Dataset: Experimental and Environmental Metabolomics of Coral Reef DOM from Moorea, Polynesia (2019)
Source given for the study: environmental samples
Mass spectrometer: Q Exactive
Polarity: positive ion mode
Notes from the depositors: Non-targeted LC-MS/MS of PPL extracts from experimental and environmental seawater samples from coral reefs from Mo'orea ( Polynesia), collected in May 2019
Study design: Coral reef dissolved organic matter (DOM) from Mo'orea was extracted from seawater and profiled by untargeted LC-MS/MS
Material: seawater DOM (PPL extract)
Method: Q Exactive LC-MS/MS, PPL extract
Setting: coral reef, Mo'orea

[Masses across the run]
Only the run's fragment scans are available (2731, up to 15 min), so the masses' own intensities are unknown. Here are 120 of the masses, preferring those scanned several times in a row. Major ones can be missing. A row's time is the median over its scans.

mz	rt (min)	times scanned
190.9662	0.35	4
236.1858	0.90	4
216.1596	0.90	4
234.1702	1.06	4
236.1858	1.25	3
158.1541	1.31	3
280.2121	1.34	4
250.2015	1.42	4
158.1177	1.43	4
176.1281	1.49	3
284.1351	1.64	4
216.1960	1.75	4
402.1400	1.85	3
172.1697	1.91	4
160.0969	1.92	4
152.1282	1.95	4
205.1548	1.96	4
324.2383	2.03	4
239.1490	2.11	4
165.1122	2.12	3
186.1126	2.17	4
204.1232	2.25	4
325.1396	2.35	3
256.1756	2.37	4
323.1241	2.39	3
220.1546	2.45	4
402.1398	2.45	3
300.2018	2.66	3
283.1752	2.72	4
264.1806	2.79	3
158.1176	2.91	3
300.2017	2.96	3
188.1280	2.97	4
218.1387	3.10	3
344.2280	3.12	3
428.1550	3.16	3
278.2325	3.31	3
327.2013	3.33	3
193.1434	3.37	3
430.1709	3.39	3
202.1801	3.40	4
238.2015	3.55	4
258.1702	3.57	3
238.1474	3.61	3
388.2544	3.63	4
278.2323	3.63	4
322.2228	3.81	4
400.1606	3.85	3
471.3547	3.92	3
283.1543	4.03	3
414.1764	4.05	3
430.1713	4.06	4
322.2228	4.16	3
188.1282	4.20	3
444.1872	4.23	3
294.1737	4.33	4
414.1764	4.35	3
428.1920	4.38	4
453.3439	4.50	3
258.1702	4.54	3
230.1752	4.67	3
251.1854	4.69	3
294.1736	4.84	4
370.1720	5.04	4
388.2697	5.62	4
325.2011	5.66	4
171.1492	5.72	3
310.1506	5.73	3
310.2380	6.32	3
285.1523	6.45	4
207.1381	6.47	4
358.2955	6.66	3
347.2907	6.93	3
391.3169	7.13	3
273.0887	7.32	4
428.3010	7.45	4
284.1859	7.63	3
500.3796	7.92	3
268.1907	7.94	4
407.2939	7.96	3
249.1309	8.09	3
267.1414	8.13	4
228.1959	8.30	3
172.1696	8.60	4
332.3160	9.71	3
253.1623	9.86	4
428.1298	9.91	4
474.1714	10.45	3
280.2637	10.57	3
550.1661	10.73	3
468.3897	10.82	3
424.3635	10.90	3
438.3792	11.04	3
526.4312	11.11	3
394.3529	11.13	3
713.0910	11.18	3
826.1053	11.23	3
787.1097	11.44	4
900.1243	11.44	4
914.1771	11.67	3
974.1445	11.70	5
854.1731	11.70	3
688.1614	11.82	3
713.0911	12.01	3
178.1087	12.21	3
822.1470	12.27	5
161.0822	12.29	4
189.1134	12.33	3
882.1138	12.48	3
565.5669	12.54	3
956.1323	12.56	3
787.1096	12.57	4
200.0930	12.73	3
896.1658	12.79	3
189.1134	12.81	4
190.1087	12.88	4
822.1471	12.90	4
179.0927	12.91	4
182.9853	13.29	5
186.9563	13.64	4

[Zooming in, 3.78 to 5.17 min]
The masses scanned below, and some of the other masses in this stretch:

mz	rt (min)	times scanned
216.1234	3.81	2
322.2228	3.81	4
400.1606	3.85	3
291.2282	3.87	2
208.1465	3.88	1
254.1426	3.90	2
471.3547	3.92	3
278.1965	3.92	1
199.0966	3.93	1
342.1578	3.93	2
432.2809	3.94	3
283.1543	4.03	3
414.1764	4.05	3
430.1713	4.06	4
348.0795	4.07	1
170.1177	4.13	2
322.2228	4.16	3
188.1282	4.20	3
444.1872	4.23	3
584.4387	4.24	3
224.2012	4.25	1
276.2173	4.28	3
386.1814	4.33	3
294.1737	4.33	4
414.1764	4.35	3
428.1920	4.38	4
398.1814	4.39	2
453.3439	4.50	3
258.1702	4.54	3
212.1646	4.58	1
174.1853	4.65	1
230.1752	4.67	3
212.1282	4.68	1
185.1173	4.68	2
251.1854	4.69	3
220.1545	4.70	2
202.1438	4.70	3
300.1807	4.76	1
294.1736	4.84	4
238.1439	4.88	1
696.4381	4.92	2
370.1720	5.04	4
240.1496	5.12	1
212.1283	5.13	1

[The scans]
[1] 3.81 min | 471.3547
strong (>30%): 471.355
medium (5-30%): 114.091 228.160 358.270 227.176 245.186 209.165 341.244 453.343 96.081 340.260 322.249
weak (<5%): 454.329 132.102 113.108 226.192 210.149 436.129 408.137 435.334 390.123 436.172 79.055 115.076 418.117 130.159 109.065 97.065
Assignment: [M+H]+ of C24H46N4O5; best candidate, uncertain: NCCCCCC(=O)NCCCCCC(=O)NCCCCCC(=O)NCCCCCC(=O)O. (p = 0.59). Likely class: Fatty Acyls.
Peak formulas, by exact mass: 79.055 C6H7+; 96.081 C6H10N+; 113.108 C6H13N2+; 114.091 C6H12NO+; 115.076 C6H11O2+; 132.102 C6H14NO2+; 209.165 C12H21N2O+; 210.149 C12H20NO2+; 226.192 C12H24N3O+; 227.176 C12H23N2O2+; 228.160 C12H22NO3+; 245.186 C12H25N2O3+; 322.249 C18H32N3O2+; 340.260 C18H34N3O3+; 341.244 C18H33N2O4+; 358.270 C18H36N3O4+; 435.334 C24H43N4O3+; 453.343 C24H45N4O4+; 454.329 C24H44N3O5+; 471.355 precursor
Chance of each structure for C24H46N4O5 [M+H]+: NCCCCCC(=O)NCCCCCC(=O)NCCCCCC(=O)NCCCCCC(=O)O: 59%; none of these: 41%

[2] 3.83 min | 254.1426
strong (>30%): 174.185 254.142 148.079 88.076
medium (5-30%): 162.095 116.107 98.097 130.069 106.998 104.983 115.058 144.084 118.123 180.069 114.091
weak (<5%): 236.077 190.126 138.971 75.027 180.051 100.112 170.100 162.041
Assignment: Losses from the precursor: SO3 to 174.185. Low-mass fragments fit 174.185 C10H24NO+, 118.123 C6H16NO+, 116.107 C6H14NO+, 98.097 C6H12N+, 88.076 C4H10NO+. Formula candidates: C10H24NO4S+, score 0.23. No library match.

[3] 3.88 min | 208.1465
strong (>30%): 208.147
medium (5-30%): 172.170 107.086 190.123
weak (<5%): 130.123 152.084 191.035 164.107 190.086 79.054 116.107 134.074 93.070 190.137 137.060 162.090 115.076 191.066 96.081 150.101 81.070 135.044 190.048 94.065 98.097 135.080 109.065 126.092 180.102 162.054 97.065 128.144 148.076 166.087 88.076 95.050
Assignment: Best ion formula, uncertain: C10H23ClNO+.

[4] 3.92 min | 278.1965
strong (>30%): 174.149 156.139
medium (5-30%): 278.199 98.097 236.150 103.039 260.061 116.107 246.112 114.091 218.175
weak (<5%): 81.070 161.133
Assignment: C13H28NO5+; most likely C13H27NO5 as [M+H]+. No structure assigned. (p = 0.88). Likely class: Carboxylic acids and derivatives.
Peak formulas, by exact mass: 98.097 C6H12N+; 103.039 C4H7O3+; 114.091 C6H12NO+; 116.107 C6H14NO+; 156.139 C9H18NO+; 174.149 C9H20NO2+; 218.175 C11H24NO3+; 236.150 C10H22NO5+; 278.199 precursor

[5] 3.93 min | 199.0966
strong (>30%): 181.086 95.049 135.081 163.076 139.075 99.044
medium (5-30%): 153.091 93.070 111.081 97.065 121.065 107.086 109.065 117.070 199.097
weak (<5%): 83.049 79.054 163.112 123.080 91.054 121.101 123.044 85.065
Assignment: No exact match. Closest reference: Loliolide, CC1(C)CC(O)CC2(C)OC(=O)C=C12 ([M+H]+ 197.1172), shifted by +1.9793 (+O -CH2). (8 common, 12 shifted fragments) So [M+H]+ of C10H14O4. The scaffold is a hypothesis.
Peak formulas, by exact mass: 79.054 C6H7+; 83.049 C5H7O+; 91.054 C7H7+; 93.070 C7H9+; 95.049 C6H7O+; 97.065 C6H9O+; 99.044 C5H7O2+; 107.086 C8H11+; 109.065 C7H9O+; 111.081 C7H11O+; 121.065 C8H9O+; 123.044 C7H7O2+; 123.080 C8H11O+; 135.081 C9H11O+; 139.075 C8H11O2+; 153.091 C9H13O2+; 163.076 C10H11O2+; 181.086 C10H13O3+; 199.097 precursor

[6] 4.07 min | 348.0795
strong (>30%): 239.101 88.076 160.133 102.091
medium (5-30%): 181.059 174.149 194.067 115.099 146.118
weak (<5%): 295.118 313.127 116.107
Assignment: Low-mass fragments fit 146.118 C7H16NO2+, 102.091 C5H12NO+, 88.076 C4H10NO+. No confident formula. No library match.

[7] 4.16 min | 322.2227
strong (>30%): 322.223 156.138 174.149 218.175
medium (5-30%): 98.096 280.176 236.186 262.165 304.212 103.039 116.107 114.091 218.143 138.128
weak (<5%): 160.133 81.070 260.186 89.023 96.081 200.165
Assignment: Ion formula C15H32NO6+; adduct and structure open. (p = 0.96).
Peak formulas, by exact mass: 81.070 C6H9+; 89.023 C3H5O3+; 96.081 C6H10N+; 98.096 C6H12N+; 103.039 C4H7O3+; 114.091 C6H12NO+; 116.107 C6H14NO+; 138.128 C9H16N+; 156.138 C9H18NO+; 160.133 C8H18NO2+; 174.149 C9H20NO2+; 218.175 C11H24NO3+; 236.186 C11H26NO4+; 260.186 C13H26NO4+; 262.165 C12H24NO5+; 280.176 C12H26NO6+; 304.212 C15H30NO5+; 322.223 precursor

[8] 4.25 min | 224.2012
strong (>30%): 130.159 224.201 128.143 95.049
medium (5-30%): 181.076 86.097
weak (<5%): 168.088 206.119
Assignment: Ion formula C14H26NO+; adduct and structure open. (p = 0.98).
Peak formulas, by exact mass: 86.097 C5H12N+; 95.049 C6H7O+; 128.143 C8H18N+; 130.159 C8H20N+; 224.201 precursor

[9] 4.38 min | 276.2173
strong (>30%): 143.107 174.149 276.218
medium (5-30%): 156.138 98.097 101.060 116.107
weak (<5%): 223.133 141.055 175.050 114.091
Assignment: Best ion formula, uncertain: C14H30NO4+. (p = 0.75).
Peak formulas, by exact mass: 98.097 C6H12N+; 101.060 C5H9O2+; 116.107 C6H14NO+; 143.107 C8H15O2+; 156.138 C9H18NO+; 174.149 C9H20NO2+; 276.218 precursor

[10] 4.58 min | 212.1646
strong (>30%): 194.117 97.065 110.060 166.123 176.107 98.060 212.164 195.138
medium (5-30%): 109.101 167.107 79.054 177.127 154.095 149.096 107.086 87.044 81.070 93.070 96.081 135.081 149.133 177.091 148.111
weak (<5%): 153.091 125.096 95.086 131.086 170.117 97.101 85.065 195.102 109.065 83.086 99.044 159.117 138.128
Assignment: Ion formula C12H22NO2+; adduct and structure open. (p = 0.99).
Peak formulas, by exact mass: 79.054 C6H7+; 81.070 C6H9+; 87.044 C4H7O2+; 93.070 C7H9+; 95.086 C7H11+; 96.081 C6H10N+; 97.065 C6H9O+; 98.060 C5H8NO+; 107.086 C8H11+; 109.101 C8H13+; 110.060 C6H8NO+; 125.096 C8H13O+; 131.086 C10H11+; 135.081 C9H11O+; 148.111 C10H14N+; 149.096 C10H13O+; 149.133 C11H17+; 153.091 C9H13O2+; 166.123 C10H16NO+; 167.107 C10H15O2+; 177.127 C12H17O+; 195.138 C12H19O2+; 212.164 precursor

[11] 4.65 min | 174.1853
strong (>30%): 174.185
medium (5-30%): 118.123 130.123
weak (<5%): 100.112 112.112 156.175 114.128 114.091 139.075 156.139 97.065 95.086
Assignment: C10H24NO+; most likely C10H23NO as [M+H]+. No structure assigned. (p = 0.98). Likely class: Organonitrogen compounds.
Peak formulas, by exact mass: 95.086 C7H11+; 100.112 C6H14N+; 112.112 C7H14N+; 114.128 C7H16N+; 118.123 C6H16NO+; 130.123 C7H16NO+; 156.175 C10H22N+; 174.185 precursor
Chance of each structure for C10H23NO [M+H]+: 2-(dibutylamino)ethanol, CCCCN(CCO)CCCC: 44%; none of these: 56%

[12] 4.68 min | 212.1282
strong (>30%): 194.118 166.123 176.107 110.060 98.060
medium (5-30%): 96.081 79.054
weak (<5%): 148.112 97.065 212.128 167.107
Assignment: C11H18NO3+; most likely C11H17NO3 as [M+H]+. No structure assigned. (p = 0.91).
Peak formulas, by exact mass: 79.054 C6H7+; 96.081 C6H10N+; 97.065 C6H9O+; 98.060 C5H8NO+; 110.060 C6H8NO+; 148.112 C10H14N+; 166.123 C10H16NO+; 176.107 C11H14NO+; 194.118 C11H16NO2+; 212.128 precursor

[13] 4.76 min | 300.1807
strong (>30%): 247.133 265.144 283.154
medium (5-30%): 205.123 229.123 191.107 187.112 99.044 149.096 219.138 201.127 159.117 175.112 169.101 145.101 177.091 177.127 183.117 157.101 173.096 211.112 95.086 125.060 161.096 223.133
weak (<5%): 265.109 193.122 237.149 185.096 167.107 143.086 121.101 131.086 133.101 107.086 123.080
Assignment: Level 3: related to the [M+NH4]+ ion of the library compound, C=C1C(=O)OC2C1CCC(C)C1(CCC(=O)O1)C2(C)O, with +H2 (+2.0157 Da). (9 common, 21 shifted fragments) That gives C15H22O5 ([M+NH4]+). The link is tentative.
Peak formulas, by exact mass: 95.086 C7H11+; 99.044 C5H7O2+; 107.086 C8H11+; 125.060 C7H9O2+; 131.086 C10H11+; 133.101 C10H13+; 143.086 C11H11+; 145.101 C11H13+; 149.096 C10H13O+; 157.101 C12H13+; 159.117 C12H15+; 161.096 C11H13O+; 167.107 C10H15O2+; 173.096 C12H13O+; 175.112 C12H15O+; 177.127 C12H17O+; 183.117 C14H15+; 185.096 C13H13O+; 187.112 C13H15O+; 191.107 C12H15O2+; 201.127 C14H17O+; 205.123 C13H17O2+; 219.138 C14H19O2+; 223.133 C13H19O3+; 229.123 C15H17O2+; 237.149 C14H21O3+; 247.133 C15H19O3+; 265.144 C15H21O4+; 283.154 C15H23O5+

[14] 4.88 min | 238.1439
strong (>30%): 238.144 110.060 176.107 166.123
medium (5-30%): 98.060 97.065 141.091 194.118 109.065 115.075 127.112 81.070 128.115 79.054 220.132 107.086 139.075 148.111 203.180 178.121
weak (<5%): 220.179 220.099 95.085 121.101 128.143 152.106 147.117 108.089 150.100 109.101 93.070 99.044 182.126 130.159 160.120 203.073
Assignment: Ion formula C13H20NO3+; adduct and structure open. (p = 0.99).
Peak formulas, by exact mass: 79.054 C6H7+; 81.070 C6H9+; 93.070 C7H9+; 95.085 C7H11+; 97.065 C6H9O+; 98.060 C5H8NO+; 99.044 C5H7O2+; 107.086 C8H11+; 109.065 C7H9O+; 109.101 C8H13+; 110.060 C6H8NO+; 115.075 C6H11O2+; 127.112 C8H15O+; 139.075 C8H11O2+; 141.091 C8H13O2+; 147.117 C11H15+; 148.111 C10H14N+; 152.106 C9H14NO+; 166.123 C10H16NO+; 176.107 C11H14NO+; 194.118 C11H16NO2+; 238.144 precursor

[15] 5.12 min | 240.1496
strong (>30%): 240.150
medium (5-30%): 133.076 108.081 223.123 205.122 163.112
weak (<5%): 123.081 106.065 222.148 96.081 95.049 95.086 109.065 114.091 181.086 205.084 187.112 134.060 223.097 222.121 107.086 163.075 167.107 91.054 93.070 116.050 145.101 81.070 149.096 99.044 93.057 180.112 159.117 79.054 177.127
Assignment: [M+H]+ of C15H17N3: Ditolylguanidine, Cc1ccccc1N=C(N)Nc1ccccc1C, or an isomer much like it. (p = 0.90).
Peak formulas, by exact mass: 91.054 C7H7+; 93.070 C7H9+; 95.086 C7H11+; 96.081 C6H10N+; 106.065 C7H8N+; 107.086 C8H11+; 108.081 C7H10N+; 133.076 C8H9N2+; 223.123 C15H15N2+; 240.150 precursor
Chance of each structure for C15H17N3 [M+H]+: Ditolylguanidine, Cc1ccccc1N=C(N)Nc1ccccc1C: 41%; none of these: 59%

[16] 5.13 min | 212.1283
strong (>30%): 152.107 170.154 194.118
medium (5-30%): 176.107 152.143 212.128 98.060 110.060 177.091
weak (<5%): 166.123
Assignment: Ion formula C11H18NO3+; adduct and structure open. (p = 1.00).
Peak formulas, by exact mass: 98.060 C5H8NO+; 110.060 C6H8NO+; 152.107 C9H14NO+; 176.107 C11H14NO+; 177.091 C11H13O2+; 194.118 C11H16NO2+; 212.128 precursor

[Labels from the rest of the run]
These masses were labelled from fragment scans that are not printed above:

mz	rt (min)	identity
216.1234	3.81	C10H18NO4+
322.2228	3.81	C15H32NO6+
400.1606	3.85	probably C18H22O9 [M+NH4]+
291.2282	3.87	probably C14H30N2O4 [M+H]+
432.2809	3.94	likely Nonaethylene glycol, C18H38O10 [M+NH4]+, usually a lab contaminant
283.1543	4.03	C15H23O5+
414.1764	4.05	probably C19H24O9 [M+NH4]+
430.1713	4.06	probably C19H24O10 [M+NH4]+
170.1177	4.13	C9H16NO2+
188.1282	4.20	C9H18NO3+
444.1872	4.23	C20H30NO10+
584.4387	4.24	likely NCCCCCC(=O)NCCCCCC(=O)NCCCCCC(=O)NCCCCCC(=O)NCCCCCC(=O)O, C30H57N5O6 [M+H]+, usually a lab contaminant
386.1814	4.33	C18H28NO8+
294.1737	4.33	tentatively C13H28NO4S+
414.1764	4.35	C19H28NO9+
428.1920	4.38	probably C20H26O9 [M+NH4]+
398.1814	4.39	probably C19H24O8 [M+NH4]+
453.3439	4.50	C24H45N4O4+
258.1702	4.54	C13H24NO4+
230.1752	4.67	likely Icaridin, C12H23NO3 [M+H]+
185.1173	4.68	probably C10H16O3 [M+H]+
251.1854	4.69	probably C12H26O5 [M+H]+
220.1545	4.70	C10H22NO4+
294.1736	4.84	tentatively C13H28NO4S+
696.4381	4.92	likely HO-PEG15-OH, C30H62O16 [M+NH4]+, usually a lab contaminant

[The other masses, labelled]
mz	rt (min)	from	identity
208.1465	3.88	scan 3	tentatively C10H23ClNO+
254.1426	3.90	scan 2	unknown
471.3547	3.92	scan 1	tentatively NCCCCCC(=O)NCCCCCC(=O)NCCCCCC(=O)NCCCCCC(=O)O, C24H46N4O5 [M+H]+, usually a lab contaminant
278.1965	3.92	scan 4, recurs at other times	probably C13H27NO5 [M+H]+ (perhaps background, or a peak's tail)
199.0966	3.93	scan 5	probably C10H14O4 [M+H]+
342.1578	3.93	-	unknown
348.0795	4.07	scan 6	unknown
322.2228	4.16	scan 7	C15H32NO6+
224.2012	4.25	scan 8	C14H26NO+
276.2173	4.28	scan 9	tentatively C14H30NO4+
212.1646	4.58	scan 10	C12H22NO2+
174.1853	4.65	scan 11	probably C10H23NO [M+H]+
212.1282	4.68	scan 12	probably C11H17NO3 [M+H]+
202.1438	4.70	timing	probably [M+NH4]+ of the molecule that gives 185.1173 (C10H16O3)
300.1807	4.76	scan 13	probably C15H22O5 [M+NH4]+
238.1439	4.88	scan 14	C13H20NO3+
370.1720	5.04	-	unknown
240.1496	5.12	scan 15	Ditolylguanidine or an isomer, C15H17N3 [M+H]+, usually a lab contaminant
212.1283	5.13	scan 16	C11H18NO3+

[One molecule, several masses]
- At 4.68 min, 2 masses probably come from one molecule, C10H16O3: 185.1173 [M+H]+ and 202.1438 [M+NH4]+.